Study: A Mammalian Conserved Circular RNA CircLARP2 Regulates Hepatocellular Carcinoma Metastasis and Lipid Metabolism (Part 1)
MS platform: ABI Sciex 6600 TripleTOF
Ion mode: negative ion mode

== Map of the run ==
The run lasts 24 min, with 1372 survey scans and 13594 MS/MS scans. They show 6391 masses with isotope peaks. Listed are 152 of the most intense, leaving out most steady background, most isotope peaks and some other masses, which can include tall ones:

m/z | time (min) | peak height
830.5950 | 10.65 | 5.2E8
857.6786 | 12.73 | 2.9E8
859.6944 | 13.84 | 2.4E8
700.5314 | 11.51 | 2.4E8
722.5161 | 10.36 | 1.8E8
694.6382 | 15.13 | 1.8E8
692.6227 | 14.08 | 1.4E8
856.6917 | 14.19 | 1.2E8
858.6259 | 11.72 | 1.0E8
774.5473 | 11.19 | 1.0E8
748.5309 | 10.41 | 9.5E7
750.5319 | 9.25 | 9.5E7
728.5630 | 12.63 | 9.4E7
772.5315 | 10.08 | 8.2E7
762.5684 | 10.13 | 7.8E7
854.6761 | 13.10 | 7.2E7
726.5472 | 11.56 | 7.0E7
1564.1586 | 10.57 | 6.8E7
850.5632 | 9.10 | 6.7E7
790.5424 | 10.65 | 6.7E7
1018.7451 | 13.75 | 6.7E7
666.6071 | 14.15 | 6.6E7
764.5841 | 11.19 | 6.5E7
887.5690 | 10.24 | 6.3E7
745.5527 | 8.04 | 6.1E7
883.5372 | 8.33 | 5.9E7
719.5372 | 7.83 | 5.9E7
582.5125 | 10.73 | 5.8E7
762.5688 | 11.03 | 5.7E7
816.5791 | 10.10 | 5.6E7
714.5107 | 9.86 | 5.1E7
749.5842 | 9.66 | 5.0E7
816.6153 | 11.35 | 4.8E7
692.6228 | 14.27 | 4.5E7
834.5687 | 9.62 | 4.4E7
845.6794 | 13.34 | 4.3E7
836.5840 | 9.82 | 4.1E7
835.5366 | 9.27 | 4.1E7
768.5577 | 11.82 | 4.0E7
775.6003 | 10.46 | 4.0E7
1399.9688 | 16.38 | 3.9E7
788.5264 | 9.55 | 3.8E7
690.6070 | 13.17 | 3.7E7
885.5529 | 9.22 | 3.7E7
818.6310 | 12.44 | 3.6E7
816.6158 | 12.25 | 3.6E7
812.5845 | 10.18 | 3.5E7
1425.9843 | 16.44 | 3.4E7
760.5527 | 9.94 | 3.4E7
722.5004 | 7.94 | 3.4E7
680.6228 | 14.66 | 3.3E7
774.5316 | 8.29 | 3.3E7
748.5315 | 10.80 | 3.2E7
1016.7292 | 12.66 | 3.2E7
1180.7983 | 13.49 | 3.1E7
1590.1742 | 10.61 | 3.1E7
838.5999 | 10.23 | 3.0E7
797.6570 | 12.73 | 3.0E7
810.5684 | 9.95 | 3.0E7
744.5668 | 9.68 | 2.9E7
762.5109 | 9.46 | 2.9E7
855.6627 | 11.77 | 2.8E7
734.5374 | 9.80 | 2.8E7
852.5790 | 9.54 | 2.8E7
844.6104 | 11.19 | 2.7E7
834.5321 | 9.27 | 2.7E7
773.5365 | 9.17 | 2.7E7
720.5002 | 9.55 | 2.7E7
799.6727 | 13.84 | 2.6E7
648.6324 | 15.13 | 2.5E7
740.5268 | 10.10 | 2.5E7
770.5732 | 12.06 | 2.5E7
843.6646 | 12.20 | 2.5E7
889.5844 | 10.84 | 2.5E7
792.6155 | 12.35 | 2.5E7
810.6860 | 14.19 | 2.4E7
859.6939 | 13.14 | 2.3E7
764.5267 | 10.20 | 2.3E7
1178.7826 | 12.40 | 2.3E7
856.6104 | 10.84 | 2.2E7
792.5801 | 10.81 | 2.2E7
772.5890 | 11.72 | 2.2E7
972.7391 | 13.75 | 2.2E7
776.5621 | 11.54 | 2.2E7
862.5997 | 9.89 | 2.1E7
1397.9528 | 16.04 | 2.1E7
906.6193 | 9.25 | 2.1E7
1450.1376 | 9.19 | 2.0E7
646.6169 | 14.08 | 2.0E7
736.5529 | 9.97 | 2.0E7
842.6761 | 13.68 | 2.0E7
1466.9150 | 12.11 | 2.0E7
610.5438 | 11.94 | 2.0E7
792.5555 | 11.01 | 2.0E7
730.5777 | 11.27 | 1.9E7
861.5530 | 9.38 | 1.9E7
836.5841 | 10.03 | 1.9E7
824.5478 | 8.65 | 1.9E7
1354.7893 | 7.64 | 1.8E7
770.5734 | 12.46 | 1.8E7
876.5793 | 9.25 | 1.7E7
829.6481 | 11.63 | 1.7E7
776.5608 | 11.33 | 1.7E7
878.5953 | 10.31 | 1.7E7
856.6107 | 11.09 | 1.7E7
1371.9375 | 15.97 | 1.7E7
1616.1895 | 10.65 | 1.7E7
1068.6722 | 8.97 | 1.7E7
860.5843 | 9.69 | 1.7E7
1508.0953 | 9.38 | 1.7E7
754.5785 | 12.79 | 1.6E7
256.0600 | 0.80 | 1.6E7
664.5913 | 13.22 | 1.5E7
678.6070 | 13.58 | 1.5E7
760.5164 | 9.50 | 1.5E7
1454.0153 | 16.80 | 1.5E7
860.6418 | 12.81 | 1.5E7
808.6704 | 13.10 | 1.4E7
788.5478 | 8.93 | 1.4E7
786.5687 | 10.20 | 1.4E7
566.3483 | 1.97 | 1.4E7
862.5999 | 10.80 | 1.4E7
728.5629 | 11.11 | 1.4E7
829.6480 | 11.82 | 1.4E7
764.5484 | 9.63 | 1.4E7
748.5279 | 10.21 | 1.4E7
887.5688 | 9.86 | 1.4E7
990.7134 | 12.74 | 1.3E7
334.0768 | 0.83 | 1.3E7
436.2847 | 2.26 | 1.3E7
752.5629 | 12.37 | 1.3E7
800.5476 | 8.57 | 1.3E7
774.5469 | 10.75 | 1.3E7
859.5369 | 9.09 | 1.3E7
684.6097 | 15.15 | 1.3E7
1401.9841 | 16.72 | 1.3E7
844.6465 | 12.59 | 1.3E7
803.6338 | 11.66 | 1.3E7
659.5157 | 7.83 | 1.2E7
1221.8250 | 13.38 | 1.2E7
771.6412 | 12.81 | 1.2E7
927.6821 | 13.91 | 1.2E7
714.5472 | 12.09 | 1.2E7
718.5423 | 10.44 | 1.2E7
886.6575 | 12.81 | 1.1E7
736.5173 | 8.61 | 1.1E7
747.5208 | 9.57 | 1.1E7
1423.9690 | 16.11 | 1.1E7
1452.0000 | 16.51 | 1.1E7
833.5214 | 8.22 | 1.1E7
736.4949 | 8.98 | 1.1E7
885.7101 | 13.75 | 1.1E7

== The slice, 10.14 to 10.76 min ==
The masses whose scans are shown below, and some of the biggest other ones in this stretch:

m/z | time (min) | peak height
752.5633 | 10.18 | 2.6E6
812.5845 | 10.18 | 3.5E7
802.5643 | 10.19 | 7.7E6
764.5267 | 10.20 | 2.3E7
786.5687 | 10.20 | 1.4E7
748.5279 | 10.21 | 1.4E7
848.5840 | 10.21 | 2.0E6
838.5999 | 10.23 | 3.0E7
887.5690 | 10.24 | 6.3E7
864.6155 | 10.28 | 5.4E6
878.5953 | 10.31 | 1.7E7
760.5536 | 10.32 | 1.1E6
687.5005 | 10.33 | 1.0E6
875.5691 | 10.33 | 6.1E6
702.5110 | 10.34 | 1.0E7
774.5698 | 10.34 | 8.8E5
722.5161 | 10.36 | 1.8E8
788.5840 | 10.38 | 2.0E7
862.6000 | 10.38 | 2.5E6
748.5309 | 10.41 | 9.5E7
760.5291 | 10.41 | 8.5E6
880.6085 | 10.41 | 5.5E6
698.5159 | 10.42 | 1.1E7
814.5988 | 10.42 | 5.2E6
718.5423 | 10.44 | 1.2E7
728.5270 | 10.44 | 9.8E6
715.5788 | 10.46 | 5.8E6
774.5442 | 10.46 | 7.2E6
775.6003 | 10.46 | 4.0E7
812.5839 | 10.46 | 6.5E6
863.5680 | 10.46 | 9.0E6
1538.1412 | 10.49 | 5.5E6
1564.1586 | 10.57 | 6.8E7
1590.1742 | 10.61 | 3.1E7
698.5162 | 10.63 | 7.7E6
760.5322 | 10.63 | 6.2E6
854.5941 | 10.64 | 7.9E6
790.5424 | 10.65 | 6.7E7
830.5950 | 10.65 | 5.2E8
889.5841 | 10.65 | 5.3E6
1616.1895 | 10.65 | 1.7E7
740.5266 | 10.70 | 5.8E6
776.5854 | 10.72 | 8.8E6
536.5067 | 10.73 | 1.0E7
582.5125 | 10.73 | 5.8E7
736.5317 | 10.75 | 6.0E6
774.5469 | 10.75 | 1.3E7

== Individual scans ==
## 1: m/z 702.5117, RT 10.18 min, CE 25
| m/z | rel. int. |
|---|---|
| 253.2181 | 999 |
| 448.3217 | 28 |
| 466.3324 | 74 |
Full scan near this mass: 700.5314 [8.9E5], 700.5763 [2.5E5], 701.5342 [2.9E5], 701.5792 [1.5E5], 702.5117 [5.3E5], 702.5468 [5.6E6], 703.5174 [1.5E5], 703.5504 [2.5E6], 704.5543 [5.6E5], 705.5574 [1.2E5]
Ion C38H73NO8P-, likely [M-H]- of C38H74NO8P; structure open. Estimated probability 0.89. The spectrum may be mixed.
Peak formulas, by exact mass:
m/z 253.2181 C16H29O2-
m/z 466.3324 C23H49NO6P-

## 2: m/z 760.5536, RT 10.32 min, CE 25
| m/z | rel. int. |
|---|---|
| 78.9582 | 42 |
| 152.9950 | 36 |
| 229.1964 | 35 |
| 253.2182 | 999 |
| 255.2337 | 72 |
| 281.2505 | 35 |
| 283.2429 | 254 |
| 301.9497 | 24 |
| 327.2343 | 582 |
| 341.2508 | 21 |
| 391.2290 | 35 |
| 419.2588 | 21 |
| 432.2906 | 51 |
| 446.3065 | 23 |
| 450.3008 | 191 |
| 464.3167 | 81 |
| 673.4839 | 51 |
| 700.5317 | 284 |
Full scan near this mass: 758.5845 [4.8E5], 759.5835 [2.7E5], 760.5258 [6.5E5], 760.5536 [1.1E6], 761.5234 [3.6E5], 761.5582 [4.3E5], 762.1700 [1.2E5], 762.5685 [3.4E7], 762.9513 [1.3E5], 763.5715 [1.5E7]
Tentative composition C41H79NO9P-. Estimated probability 0.61.
Peak formulas, by exact mass:
m/z 253.2182 C16H29O2-
m/z 255.2337 C16H31O2-
m/z 327.2343 C22H31O2-
m/z 432.2906 C22H43NO5P-
m/z 450.3008 C22H45NO6P-
m/z 464.3167 C23H47NO6P-
m/z 673.4839 C37H70O8P- (loss of C4H9NO)
m/z 700.5317 C39H75NO7P- (loss of C2H4O2)

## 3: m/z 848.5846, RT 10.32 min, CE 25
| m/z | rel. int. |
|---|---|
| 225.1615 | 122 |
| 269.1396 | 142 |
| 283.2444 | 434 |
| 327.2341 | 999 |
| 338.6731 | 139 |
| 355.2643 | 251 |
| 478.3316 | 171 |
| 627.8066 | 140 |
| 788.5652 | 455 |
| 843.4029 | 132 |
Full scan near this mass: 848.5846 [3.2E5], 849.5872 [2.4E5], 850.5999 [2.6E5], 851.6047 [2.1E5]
Ion C48H83NO9P-, likely [M+HCOO]- of C47H82NO7P; structure open. Estimated probability 0.91.
Peak formulas, by exact mass:
m/z 269.1396 C14H21O5-
m/z 283.2444 C21H31-
m/z 327.2341 C22H31O2-
m/z 478.3316 C24H49NO6P-

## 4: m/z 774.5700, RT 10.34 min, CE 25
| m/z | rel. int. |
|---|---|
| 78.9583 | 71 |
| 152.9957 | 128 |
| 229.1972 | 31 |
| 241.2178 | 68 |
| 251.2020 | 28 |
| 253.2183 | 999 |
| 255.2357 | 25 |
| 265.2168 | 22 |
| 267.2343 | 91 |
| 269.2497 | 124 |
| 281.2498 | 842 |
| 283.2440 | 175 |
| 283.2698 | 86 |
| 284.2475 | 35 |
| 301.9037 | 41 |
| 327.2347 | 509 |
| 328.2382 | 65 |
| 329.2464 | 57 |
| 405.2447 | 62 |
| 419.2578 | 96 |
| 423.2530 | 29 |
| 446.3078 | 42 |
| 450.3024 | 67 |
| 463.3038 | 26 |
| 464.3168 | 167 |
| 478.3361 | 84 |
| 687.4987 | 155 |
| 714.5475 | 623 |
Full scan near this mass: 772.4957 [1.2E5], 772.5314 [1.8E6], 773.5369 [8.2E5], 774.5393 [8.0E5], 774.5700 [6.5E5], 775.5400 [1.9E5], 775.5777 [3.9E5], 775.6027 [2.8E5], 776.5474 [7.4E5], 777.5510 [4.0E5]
Tentative composition C42H81NO9P-. Estimated probability 0.69. The spectrum may be mixed.
Peak formulas, by exact mass:
m/z 78.9583 O3P-
m/z 152.9957 C3H6O5P-
m/z 241.2178 C15H29O2-
m/z 253.2183 C16H29O2-
m/z 267.2343 C17H31O2-
m/z 269.2497 C17H33O2-
m/z 281.2498 C18H33O2-
m/z 283.2440 C21H31-
m/z 327.2347 C22H31O2-
m/z 405.2447 C27H33O3-
m/z 419.2578 C21H40O6P-
m/z 464.3168 C23H47NO6P-
m/z 687.4987 C38H72O8P- (loss of C4H9NO)
m/z 714.5475 C40H77NO7P- (loss of C2H4O2)

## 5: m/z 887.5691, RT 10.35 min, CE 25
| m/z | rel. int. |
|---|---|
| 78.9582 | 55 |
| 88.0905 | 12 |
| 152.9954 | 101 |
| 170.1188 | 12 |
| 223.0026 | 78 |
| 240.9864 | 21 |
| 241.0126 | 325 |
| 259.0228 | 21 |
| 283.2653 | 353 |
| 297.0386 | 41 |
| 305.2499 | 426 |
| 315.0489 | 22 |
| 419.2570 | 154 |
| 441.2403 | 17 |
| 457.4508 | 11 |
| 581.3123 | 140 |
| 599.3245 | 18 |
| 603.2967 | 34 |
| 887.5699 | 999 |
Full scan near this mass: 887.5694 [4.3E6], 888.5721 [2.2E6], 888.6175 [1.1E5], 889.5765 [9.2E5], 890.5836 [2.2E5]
phosphatidylinositol; PI 18:0_20:3; C47H85O13P; [M-H]-.
Peak formulas, by exact mass:
m/z 152.9954 C3H6O5P-
m/z 223.0026 C6H8O7P-
m/z 241.0126 C6H10O8P-
m/z 259.0228 C6H12O9P-
m/z 283.2653 C18H35O2-
m/z 297.0386 C9H14O9P-
m/z 305.2499 C20H33O2-
m/z 315.0489 C9H16O10P-
m/z 419.2570 C21H40O6P-
m/z 581.3123 C27H50O11P-
m/z 603.2967 C29H48O11P-
m/z 887.5699 precursor

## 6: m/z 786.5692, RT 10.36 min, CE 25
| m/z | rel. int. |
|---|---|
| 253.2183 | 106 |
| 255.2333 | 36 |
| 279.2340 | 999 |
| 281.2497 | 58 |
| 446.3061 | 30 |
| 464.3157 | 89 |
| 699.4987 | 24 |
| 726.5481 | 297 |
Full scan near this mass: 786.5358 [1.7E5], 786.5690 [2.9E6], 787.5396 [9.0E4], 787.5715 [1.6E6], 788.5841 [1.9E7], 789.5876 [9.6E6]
Lipid PC O-34:3 (C42H80NO7P, [M+HCOO]-); chains and positions are not fixed. Estimated probability 0.97.
Peak formulas, by exact mass:
m/z 253.2183 C16H29O2-
m/z 279.2340 C18H31O2-
m/z 281.2497 C18H33O2-
m/z 464.3157 C23H47NO6P-
m/z 726.5481 C41H77NO7P- (loss of C2H4O2)

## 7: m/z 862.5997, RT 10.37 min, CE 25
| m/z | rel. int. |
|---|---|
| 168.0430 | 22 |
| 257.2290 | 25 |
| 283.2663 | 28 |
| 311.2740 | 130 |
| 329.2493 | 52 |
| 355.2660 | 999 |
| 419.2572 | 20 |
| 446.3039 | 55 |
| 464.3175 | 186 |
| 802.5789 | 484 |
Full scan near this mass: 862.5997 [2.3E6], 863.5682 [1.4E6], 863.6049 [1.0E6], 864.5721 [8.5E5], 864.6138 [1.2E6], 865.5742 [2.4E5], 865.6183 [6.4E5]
Ion C49H85NO9P-, likely [M+HCOO]- of C48H84NO7P; structure open. Estimated probability 0.93. Likely class: Glycerophospholipids.
Peak formulas, by exact mass:
m/z 329.2493 C22H33O2-
m/z 355.2660 C24H35O2-
m/z 802.5789 C47H81NO7P- (loss of C2H4O2)

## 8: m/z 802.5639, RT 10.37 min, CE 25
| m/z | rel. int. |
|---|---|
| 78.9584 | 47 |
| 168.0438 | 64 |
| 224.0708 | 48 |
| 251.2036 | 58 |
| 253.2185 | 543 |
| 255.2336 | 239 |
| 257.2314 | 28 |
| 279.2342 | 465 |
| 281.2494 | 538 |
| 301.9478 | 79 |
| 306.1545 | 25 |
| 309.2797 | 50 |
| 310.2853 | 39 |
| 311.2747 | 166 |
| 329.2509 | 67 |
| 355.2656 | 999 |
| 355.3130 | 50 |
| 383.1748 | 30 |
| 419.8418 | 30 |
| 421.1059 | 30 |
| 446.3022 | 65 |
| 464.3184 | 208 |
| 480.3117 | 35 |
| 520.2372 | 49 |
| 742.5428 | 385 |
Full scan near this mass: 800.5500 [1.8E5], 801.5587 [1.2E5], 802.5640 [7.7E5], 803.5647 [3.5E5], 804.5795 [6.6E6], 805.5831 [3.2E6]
[M+HCOO]- of PC 34:2, C42H80NO8P (rule-based lipid annotation).
Peak formulas, by exact mass:
m/z 78.9584 O3P-
m/z 168.0438 C4H11NO4P-
m/z 224.0708 C7H15NO5P-
m/z 253.2185 C16H29O2-
m/z 255.2336 C16H31O2-
m/z 279.2342 C18H31O2-
m/z 281.2494 C18H33O2-
m/z 311.2747 C23H35-
m/z 355.2656 C24H35O2-
m/z 742.5428 C41H77NO8P- (loss of C2H4O2)

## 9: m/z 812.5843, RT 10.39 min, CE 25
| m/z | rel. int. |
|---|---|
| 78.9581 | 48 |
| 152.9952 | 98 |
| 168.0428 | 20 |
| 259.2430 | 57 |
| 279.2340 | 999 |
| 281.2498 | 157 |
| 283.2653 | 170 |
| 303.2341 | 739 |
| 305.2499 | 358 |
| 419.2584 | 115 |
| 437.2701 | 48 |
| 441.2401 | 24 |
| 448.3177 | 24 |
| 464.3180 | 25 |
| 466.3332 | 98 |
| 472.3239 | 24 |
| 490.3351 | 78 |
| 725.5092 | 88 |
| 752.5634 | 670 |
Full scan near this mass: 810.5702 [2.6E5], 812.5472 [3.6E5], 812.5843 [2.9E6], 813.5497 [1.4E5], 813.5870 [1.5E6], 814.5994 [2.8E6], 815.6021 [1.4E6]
Ion C45H83NO9P-, likely [M+HCOO]- of C44H82NO7P; structure open. Estimated probability 0.75.
Peak formulas, by exact mass:
m/z 259.2430 C19H31-
m/z 279.2340 C18H31O2-
m/z 281.2498 C18H33O2-
m/z 283.2653 C18H35O2-
m/z 303.2341 C20H31O2-
m/z 305.2499 C20H33O2-
m/z 419.2584 C21H40O6P-
m/z 437.2701 C28H37O4-
m/z 752.5634 C43H79NO7P- (loss of C2H4O2)

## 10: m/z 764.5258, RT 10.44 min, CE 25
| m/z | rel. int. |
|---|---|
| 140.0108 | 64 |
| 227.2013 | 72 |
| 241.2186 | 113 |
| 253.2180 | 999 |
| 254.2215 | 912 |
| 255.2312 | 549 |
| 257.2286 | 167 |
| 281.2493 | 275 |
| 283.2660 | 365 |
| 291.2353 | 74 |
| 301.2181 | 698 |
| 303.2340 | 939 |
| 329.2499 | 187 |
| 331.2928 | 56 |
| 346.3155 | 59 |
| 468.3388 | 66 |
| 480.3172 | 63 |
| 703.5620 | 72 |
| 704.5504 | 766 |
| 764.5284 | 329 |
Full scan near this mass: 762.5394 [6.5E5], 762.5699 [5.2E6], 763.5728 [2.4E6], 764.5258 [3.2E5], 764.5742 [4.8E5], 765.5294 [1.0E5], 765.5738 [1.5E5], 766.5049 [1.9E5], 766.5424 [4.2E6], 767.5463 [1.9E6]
Ion C43H75NO8P-, likely [M-H]- of C43H76NO8P; structure open. Estimated probability 0.98.
Peak formulas, by exact mass:
m/z 241.2186 C15H29O2-
m/z 253.2180 C16H29O2-
m/z 257.2286 C19H29-
m/z 281.2493 C18H33O2-
m/z 283.2660 C18H35O2-
m/z 301.2181 C20H29O2-
m/z 303.2340 C20H31O2-
m/z 329.2499 C22H33O2-
m/z 764.5284 precursor

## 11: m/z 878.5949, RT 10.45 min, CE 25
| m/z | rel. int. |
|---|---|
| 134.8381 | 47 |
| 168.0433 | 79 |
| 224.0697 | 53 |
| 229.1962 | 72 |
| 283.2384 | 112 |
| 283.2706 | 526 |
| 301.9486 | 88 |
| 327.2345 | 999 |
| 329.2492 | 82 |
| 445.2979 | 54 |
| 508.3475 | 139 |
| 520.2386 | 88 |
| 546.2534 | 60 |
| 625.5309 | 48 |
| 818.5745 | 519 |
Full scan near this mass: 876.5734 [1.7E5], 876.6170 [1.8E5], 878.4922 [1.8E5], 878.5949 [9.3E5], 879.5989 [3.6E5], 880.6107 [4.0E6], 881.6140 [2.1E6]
Composition C49H85NO10P-; not identified further. Estimated probability 1.00. Likely class: Glycerophospholipids.
Peak formulas, by exact mass:
m/z 168.0433 C4H11NO4P-
m/z 224.0697 C7H15NO5P-
m/z 229.1962 C17H25-
m/z 327.2345 C22H31O2-
m/z 329.2492 C22H33O2-
m/z 445.2979 C27H41O5-
m/z 818.5745 C47H81NO8P- (loss of C2H4O2)

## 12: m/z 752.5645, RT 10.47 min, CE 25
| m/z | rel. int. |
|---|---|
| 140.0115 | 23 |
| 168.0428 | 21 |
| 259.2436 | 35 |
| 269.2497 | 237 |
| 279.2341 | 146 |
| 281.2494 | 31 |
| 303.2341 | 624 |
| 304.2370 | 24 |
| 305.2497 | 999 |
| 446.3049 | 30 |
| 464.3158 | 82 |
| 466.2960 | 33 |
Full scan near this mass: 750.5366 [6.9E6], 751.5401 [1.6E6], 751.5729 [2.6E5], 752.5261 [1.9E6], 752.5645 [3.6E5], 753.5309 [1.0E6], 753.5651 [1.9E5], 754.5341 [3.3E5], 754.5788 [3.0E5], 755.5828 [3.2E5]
Appears at about the same time as scan 9, whose fragments include this mass, so it may be a piece broken off in the ion source. Going by this scan only: Ion C43H79NO7P-, likely [M-H]- of C43H80NO7P; structure open. Estimated probability 0.94. Likely class: Glycerophospholipids.
Peak formulas, by exact mass:
m/z 269.2497 C17H33O2-
m/z 279.2341 C18H31O2-
m/z 303.2341 C20H31O2-
m/z 305.2497 C20H33O2-
m/z 464.3158 C23H47NO6P-

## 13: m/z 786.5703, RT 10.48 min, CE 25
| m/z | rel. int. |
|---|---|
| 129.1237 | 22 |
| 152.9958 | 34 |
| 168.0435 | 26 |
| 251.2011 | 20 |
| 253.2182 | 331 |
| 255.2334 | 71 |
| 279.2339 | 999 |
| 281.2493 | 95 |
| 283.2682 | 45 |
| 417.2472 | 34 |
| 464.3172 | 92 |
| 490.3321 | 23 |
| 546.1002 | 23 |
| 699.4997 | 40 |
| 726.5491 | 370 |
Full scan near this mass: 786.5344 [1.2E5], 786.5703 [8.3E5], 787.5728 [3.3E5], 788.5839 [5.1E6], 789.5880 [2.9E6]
Ion C43H81NO9P-, likely [M+HCOO]- of C42H80NO7P; structure open. Estimated probability 0.96.
Peak formulas, by exact mass:
m/z 253.2182 C16H29O2-
m/z 255.2334 C16H31O2-
m/z 279.2339 C18H31O2-
m/z 281.2493 C18H33O2-
m/z 464.3172 C23H47NO6P-
m/z 699.4997 C39H72O8P- (loss of C4H9NO)

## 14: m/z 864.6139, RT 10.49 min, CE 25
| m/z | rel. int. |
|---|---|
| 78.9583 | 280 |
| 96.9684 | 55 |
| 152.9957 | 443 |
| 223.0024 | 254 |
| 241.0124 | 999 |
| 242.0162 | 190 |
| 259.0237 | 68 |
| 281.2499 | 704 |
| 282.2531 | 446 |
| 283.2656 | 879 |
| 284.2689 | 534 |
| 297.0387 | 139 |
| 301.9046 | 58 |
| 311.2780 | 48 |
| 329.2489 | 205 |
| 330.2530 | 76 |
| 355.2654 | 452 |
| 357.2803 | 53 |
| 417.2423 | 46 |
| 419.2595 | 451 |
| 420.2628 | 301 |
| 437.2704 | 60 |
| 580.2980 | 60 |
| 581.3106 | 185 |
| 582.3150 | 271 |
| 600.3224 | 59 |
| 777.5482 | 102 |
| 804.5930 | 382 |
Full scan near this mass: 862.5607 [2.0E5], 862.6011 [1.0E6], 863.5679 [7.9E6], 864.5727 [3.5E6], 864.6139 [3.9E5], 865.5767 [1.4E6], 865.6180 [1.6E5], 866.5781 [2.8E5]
Tentative composition C49H87NO9P-. The spectrum may be mixed.
Peak formulas, by exact mass:
m/z 152.9957 C3H6O5P-
m/z 223.0024 C6H8O7P-
m/z 241.0124 C6H10O8P-
m/z 259.0237 C6H12O9P-
m/z 281.2499 C18H33O2-
m/z 283.2656 C18H35O2-
m/z 297.0387 C9H14O9P-
m/z 329.2489 C22H33O2-
m/z 355.2654 C24H35O2-
m/z 357.2803 C24H37O2-
m/z 417.2423 C21H38O6P-
m/z 419.2595 C28H35O3-
m/z 437.2704 C28H37O4-
m/z 777.5482 C45H78O8P- (loss of C4H9NO)
m/z 804.5930 C47H83NO7P- (loss of C2H4O2)

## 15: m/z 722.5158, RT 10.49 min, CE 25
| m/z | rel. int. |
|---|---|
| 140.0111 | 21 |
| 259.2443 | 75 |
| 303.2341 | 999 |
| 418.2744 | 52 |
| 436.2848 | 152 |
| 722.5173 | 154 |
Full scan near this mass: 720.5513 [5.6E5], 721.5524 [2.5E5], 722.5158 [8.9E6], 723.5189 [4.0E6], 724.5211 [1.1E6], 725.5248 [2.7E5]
Composition C41H73NO7P-; not identified further. Estimated probability 1.00.
Peak formulas, by exact mass:
m/z 259.2443 C19H31-
m/z 303.2341 C20H31O2-
m/z 418.2744 C21H41NO5P-
m/z 436.2848 C21H43NO6P-
m/z 722.5173 precursor

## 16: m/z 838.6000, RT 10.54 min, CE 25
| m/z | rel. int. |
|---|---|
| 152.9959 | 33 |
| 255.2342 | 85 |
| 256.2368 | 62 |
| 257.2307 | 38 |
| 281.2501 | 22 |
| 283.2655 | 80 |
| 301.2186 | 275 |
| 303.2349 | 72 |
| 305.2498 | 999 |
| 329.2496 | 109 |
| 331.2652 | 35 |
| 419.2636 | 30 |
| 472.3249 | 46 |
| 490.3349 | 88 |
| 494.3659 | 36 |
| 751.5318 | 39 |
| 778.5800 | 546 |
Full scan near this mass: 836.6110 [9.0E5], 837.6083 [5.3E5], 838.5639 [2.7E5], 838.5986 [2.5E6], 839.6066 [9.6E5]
Probably PC O-38:5, C46H84NO7P, as [M+HCOO]-. Estimated probability 0.75.
Peak formulas, by exact mass:
m/z 255.2342 C16H31O2-
m/z 283.2655 C18H35O2-
m/z 301.2186 C20H29O2-
m/z 303.2349 C20H31O2-
m/z 305.2498 C20H33O2-
m/z 329.2496 C22H33O2-
m/z 778.5800 C45H81NO7P- (loss of C2H4O2)

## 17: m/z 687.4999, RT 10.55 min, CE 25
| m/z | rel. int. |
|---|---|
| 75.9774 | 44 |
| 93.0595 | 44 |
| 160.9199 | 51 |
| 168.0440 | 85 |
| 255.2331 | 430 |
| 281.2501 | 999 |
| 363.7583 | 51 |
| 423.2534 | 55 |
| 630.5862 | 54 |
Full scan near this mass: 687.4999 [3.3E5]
Tentatively CCCCCCC=CCCCCCCCCCC(=O)OC(COC(=O)CCCCCCCCCCCCCCC)COP(=O)(O)OC or a related isomer (C38H73O8P, [M-H]-). Estimated probability 0.57.
Peak formulas, by exact mass:
m/z 255.2331 C16H31O2-
m/z 281.2501 C18H33O2-
m/z 423.2534 C20H40O7P-

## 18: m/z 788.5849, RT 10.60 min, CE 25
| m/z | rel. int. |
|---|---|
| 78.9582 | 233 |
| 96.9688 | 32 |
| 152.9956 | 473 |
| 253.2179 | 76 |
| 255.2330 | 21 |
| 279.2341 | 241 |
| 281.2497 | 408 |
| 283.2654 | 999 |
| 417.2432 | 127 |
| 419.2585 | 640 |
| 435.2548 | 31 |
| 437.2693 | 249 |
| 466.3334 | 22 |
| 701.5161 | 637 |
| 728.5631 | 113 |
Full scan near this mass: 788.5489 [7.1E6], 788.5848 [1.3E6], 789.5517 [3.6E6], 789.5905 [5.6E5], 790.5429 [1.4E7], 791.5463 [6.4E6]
Tentative composition C43H83NO9P-. Estimated probability 0.82. The spectrum may be mixed.
Peak formulas, by exact mass:
m/z 152.9956 C3H6O5P-
m/z 253.2179 C16H29O2-
m/z 279.2341 C18H31O2-
m/z 281.2497 C18H33O2-
m/z 283.2654 C18H35O2-
m/z 417.2432 C21H38O6P-
m/z 419.2585 C21H40O6P-
m/z 437.2693 C21H42O7P-
m/z 701.5161 C39H74O8P- (loss of C4H9NO)
m/z 728.5631 C41H79NO7P- (loss of C2H4O2)

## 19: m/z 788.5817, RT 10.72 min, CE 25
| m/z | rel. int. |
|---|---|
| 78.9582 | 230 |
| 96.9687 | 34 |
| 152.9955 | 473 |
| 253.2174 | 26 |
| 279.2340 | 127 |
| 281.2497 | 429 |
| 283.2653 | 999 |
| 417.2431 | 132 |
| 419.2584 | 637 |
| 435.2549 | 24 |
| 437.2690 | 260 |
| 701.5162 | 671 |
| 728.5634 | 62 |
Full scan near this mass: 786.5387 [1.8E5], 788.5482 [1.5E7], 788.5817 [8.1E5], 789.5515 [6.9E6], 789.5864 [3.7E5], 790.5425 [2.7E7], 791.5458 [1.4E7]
Ion C43H83NO9P-, likely [M-H]- of C43H84NO9P; structure open. Estimated probability 0.82. The spectrum may be mixed.
Peak formulas, by exact mass:
m/z 152.9955 C3H6O5P-
m/z 279.2340 C18H31O2-
m/z 281.2497 C18H33O2-
m/z 283.2653 C18H35O2-
m/z 417.2431 C21H38O6P-
m/z 419.2584 C21H40O6P-
m/z 437.2690 C21H42O7P-
m/z 701.5162 C39H74O8P- (loss of C4H9NO)
m/z 728.5634 C41H79NO7P- (loss of C2H4O2)

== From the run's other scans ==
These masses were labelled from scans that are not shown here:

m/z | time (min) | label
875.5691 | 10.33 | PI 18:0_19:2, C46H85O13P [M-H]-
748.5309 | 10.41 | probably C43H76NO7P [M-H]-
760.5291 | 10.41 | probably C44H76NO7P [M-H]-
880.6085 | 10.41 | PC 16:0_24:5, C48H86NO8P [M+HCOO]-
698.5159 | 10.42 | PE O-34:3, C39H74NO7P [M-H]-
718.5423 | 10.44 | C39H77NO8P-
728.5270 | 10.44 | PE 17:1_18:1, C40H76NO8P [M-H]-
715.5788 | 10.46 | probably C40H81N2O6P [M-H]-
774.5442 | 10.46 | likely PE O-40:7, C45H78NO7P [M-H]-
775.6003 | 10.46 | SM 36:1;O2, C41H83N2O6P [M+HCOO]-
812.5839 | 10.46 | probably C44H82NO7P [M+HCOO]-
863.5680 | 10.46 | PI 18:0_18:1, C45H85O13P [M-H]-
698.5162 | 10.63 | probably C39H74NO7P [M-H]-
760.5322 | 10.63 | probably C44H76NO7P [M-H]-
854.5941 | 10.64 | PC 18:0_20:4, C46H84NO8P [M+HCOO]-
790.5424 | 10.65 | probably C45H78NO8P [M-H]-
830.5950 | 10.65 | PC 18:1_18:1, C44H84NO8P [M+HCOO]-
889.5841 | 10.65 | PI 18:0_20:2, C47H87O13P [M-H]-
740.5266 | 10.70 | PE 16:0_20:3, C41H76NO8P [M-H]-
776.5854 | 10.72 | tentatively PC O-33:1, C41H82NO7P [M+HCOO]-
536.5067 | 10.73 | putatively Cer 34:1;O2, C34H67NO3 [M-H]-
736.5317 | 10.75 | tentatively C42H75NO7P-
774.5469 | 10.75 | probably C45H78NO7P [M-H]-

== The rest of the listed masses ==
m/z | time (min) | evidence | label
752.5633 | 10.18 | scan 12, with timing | C43H79NO7P-, probably an in-source fragment of the molecule that gives 812.5845 (C44H82NO7P)
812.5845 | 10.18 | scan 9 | probably C44H82NO7P [M+HCOO]-
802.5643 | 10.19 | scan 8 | PC 34:2, C42H80NO8P [M+HCOO]-
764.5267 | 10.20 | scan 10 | probably C43H76NO8P [M-H]-
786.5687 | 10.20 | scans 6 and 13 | PC O-34:3, C42H80NO7P [M+HCOO]-
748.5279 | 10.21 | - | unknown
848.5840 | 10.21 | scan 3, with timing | probably C47H82NO7P [M+HCOO]-, though it may just be [M-H+CH3COONa]- of the molecule that gives 812.5845 (C44H82NO7P)
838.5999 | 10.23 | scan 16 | likely PC O-38:5, C46H84NO7P [M+HCOO]-
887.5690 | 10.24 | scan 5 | PI 18:0_20:3, C47H85O13P [M-H]-
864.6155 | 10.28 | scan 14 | tentatively C49H87NO9P- (the spectrum may be mixed)
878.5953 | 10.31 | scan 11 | C49H85NO10P-
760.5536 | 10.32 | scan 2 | tentatively C41H79NO9P-
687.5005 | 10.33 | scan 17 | tentatively CCCCCCC=CCCCCCCCCCC(=O)OC(COC(=O)CCCCCCCCCCCCCCC)COP(=O)(O)OC or an isomer, C38H73O8P [M-H]-
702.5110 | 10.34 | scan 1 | probably C38H74NO8P [M-H]- (the spectrum may be mixed)
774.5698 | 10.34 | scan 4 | tentatively C42H81NO9P- (the spectrum may be mixed)
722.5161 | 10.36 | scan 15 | C41H73NO7P-
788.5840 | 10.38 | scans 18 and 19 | probably C43H84NO9P [M-H]- (the spectrum may be mixed)
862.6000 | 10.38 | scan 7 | probably C48H84NO7P [M+HCOO]-
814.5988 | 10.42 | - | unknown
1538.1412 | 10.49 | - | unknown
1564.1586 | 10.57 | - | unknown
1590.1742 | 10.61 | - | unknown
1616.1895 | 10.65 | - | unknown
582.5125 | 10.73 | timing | probably [M+HCOO]- of the molecule that gives 536.5067 (putatively Cer 34:1;O2)

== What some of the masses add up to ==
- At 10.18 min, 2 masses probably come from one molecule, C44H82NO7P: 812.5845 [M+HCOO]- and 752.5633 fragment.
- At 10.73 min, 2 masses probably come from one molecule, putatively Cer 34:1;O2 (C34H67NO3): 536.5067 [M-H]- and 582.5125 [M+HCOO]-.